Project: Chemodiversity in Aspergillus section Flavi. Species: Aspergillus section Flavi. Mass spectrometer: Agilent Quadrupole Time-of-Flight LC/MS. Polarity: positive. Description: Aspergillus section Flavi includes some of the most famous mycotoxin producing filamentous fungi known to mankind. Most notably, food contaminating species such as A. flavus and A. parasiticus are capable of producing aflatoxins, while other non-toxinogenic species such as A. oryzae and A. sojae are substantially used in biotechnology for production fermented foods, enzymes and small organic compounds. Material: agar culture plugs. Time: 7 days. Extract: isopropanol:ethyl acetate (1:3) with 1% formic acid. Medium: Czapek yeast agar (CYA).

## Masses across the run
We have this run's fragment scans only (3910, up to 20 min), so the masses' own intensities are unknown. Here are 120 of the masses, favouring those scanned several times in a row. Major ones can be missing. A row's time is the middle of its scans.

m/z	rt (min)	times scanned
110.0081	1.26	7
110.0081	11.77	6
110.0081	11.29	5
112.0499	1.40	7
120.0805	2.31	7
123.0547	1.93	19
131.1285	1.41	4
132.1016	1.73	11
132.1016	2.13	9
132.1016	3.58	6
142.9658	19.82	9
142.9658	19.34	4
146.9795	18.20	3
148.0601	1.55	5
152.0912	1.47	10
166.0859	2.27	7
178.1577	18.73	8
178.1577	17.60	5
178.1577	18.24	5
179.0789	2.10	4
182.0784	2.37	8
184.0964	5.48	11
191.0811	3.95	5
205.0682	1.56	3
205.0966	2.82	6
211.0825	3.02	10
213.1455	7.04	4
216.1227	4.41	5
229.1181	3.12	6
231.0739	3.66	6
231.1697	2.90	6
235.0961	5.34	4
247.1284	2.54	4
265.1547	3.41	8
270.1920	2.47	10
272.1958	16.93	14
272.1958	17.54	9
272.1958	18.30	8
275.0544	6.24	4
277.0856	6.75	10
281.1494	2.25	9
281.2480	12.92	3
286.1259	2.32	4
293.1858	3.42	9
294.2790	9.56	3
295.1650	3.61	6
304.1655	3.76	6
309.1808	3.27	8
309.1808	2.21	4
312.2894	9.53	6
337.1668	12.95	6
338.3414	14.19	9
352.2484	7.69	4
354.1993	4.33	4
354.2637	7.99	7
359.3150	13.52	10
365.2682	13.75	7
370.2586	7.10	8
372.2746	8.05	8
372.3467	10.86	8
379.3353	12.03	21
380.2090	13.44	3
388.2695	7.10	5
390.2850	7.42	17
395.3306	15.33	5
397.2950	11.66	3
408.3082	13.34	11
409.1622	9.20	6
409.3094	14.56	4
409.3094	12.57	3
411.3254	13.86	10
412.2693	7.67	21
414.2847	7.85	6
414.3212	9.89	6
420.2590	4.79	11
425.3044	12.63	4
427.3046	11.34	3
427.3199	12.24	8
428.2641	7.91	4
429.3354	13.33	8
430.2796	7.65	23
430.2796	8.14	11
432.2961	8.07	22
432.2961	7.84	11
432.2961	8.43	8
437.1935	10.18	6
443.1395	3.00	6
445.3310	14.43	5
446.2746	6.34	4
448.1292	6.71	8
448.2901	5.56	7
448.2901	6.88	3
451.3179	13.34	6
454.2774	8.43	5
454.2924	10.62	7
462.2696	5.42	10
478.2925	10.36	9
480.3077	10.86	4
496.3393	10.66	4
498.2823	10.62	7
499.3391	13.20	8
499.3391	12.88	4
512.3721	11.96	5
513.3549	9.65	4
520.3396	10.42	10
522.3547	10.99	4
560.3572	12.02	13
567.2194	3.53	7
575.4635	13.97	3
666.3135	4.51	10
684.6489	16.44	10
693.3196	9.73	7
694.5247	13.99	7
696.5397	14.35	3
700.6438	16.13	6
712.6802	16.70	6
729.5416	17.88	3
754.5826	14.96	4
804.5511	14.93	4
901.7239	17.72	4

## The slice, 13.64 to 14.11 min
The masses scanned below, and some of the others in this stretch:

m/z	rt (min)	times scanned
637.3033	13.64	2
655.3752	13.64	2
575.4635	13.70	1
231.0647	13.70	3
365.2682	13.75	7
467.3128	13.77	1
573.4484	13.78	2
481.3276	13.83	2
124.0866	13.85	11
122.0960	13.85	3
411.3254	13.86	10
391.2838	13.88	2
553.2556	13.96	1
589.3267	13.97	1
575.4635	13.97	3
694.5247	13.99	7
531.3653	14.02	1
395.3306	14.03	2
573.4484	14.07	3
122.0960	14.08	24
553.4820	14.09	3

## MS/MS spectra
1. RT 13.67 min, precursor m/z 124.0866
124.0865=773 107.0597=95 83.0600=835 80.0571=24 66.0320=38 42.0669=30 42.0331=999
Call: Ion formula C6H10N3+; adduct and structure open.

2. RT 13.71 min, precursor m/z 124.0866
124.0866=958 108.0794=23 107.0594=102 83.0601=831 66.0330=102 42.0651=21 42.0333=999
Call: Assigned ions: 107.0594 C6H7N2+, 83.0601 C4H7N2+, 66.0330 C4H4N+, 42.0333 C2H4N+. Ion formula C6H10N3+; adduct and structure open.

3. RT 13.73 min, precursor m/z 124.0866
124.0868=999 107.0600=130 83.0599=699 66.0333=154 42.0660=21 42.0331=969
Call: Ion formula C6H10N3+; adduct and structure open.

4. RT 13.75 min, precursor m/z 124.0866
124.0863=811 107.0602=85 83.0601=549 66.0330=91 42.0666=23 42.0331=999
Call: Ion formula C6H10N3+; adduct and structure open.

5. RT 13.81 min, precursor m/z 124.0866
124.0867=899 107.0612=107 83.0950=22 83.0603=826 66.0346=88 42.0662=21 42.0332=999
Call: Ion formula C6H10N3+; adduct and structure open.

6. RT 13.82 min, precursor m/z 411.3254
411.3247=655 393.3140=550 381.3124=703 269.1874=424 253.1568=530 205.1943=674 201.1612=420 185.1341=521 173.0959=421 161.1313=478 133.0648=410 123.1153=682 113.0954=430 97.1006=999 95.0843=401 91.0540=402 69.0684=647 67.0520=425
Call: Ion formula probably C28H43O2+.

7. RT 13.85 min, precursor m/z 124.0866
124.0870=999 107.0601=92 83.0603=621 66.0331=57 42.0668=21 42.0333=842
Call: Ion formula C6H10N3+; adduct and structure open.

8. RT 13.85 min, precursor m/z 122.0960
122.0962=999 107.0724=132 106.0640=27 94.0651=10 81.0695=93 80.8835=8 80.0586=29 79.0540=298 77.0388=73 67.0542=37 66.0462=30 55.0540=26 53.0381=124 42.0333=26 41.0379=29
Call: Ion formula C8H12N+; adduct and structure open. Likely class: Pyridines and derivatives.

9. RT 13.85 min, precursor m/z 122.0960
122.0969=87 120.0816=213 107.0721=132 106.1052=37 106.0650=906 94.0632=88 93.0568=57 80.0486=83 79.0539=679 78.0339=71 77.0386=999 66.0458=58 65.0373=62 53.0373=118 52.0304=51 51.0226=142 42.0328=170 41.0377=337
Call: Ion C8H12N+, likely [M+H]+ of C8H11N; structure open.
Candidates for C8H11N [M+H]+, with the chance of each:
2,4,6-Trimethylpyridine, Cc1cc(C)nc(C)c1, p=0.28
2,3,6-trimethylpyridine, Cc1ccc(C)c(C)n1, p=0.06
2,3,5-Trimethylpyridine, Cc1cnc(C)c(C)c1, p=0.04
other, p=0.62

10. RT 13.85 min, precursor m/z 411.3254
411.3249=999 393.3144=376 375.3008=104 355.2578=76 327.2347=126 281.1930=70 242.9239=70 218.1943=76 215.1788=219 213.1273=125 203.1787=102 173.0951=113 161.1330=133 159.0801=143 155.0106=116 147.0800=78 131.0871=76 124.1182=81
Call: Ion formula C28H43O2+; adduct and structure open.

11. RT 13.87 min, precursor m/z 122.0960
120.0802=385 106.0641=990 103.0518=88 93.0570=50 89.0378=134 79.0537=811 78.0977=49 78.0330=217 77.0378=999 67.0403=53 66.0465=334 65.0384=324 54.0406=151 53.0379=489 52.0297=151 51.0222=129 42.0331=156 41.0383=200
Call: Assigned product ions: 106.0641 C7H8N+, 79.0537 C6H7+, 78.0330 C5H4N+, 77.0378 C6H5+, 65.0384 C5H5+, 53.0379 C4H5+. Ion C8H12N+, likely [M+H]+ of C8H11N; structure open.
Candidates for C8H11N [M+H]+, with the chance of each:
2,4,6-Trimethylpyridine, Cc1cc(C)nc(C)c1, p=0.28
2,3,6-trimethylpyridine, Cc1ccc(C)c(C)n1, p=0.06
2,3,5-Trimethylpyridine, Cc1cnc(C)c(C)c1, p=0.04
other, p=0.62

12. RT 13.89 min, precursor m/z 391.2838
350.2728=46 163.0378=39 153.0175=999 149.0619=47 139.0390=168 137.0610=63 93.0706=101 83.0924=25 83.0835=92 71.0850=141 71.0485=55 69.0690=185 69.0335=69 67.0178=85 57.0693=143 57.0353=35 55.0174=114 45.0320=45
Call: Ion formula C24H39O4+; adduct and structure open.
Candidates for C24H38O4 [M+H]+, with the chance of each:
5,8-dihydroxy-2-pentadecyl-2,3-dihydrochromen-4-one, CCCCCCCCCCCCCCCC1CC(=O)c2c(O)ccc(O)c2O1, p=0.15
other, p=0.85

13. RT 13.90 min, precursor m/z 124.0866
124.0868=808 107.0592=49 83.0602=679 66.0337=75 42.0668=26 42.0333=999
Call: Assigned product ions: 83.0602 C4H7N2+, 66.0337 C4H4N+, 42.0333 C2H4N+. Ion formula C6H10N3+; adduct and structure open.

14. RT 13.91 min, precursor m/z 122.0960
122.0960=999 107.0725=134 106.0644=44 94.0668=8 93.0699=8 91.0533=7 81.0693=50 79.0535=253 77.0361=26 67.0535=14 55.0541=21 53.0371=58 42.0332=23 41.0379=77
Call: Fragments: 106.0644 C7H8N+, 81.0693 C6H9+, 79.0535 C6H7+, 41.0379 C3H5+. Ion C8H12N+, likely [M+H]+ of C8H11N; structure open.
Candidates for C8H11N [M+H]+, with the chance of each:
2,4,6-Trimethylpyridine, Cc1cc(C)nc(C)c1, p=0.48
2,3,6-trimethylpyridine, Cc1ccc(C)c(C)n1, p=0.06
other, p=0.46

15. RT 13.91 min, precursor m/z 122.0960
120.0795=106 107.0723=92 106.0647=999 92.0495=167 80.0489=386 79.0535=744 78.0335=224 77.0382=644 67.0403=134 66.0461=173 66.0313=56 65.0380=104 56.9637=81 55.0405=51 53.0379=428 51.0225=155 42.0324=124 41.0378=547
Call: Ion C8H12N+, likely [M+H]+ of C8H11N; structure open.
Candidates for C8H11N [M+H]+, with the chance of each:
2,4,6-Trimethylpyridine, Cc1cc(C)nc(C)c1, p=0.28
2,3,6-trimethylpyridine, Cc1ccc(C)c(C)n1, p=0.06
2,3,5-Trimethylpyridine, Cc1cnc(C)c(C)c1, p=0.04
other, p=0.62

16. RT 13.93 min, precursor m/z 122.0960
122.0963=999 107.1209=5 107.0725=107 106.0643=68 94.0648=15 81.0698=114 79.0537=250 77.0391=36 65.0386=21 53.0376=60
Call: Ion formula C8H12N+; adduct and structure open.

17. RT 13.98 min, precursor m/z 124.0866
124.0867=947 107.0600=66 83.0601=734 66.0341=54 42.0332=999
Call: Ion formula C6H10N3+; adduct and structure open.

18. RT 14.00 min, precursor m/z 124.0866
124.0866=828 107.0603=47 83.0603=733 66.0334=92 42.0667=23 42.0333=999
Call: Ion formula C6H10N3+; adduct and structure open.

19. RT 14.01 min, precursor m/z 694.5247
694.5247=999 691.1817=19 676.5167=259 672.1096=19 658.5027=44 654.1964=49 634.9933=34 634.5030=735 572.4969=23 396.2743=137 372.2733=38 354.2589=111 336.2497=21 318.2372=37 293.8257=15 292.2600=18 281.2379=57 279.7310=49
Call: Ion formula probably C40H72NO8+. This scan alone may not settle the call.

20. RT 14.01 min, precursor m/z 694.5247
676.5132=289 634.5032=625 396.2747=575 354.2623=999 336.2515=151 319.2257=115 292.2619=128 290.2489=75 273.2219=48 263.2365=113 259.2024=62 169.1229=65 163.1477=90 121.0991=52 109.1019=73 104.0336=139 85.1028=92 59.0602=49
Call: Ion formula probably C40H72NO8+.

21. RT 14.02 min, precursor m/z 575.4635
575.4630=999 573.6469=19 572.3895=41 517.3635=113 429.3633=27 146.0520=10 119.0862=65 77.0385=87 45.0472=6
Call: Ion formula probably C34H64NaO5+. Another ion of the same compound would help confirm this.

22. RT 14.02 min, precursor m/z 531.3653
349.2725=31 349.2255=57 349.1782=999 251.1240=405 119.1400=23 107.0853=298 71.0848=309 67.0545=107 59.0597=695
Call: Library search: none. No confident formula. Low-mass fragments fit 107.0853 C8H11+, 71.0848 C5H11+, 67.0545 C5H7+, 59.0597 C2H7N2+.

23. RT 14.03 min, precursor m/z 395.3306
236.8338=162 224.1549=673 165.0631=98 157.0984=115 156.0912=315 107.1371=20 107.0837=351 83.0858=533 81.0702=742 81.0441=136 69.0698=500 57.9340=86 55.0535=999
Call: Ion formula C28H43O+; adduct and structure open. This scan alone may not settle the call.

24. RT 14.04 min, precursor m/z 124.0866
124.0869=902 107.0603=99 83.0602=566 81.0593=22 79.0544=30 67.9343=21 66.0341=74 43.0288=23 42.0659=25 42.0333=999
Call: Assigned product ions: 107.0603 C6H7N2+, 83.0602 C4H7N2+, 42.0333 C2H4N+. Ion formula C6H10N3+; adduct and structure open.

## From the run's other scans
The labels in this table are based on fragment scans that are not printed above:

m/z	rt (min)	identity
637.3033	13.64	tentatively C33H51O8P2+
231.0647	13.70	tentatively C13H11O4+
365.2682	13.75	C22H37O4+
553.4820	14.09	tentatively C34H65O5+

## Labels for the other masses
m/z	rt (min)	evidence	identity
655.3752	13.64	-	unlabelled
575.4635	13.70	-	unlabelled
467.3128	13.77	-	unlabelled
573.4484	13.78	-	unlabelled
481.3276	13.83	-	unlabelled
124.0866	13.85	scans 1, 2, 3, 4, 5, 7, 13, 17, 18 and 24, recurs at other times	C6H10N3+ (perhaps background, or a peak's tail)
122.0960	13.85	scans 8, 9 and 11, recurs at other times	probably C8H11N [M+H]+ (perhaps background, or a peak's tail)
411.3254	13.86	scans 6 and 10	tentatively C28H43O2+
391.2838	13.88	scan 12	C24H39O4+
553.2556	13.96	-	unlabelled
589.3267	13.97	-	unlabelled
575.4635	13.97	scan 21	tentatively C34H64NaO5+
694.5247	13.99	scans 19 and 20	tentatively C40H72NO8+
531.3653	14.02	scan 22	unlabelled
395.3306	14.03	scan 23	probably C28H43O+
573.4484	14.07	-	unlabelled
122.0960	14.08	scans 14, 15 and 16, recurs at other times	probably C8H11N [M+H]+ (perhaps background, or a peak's tail)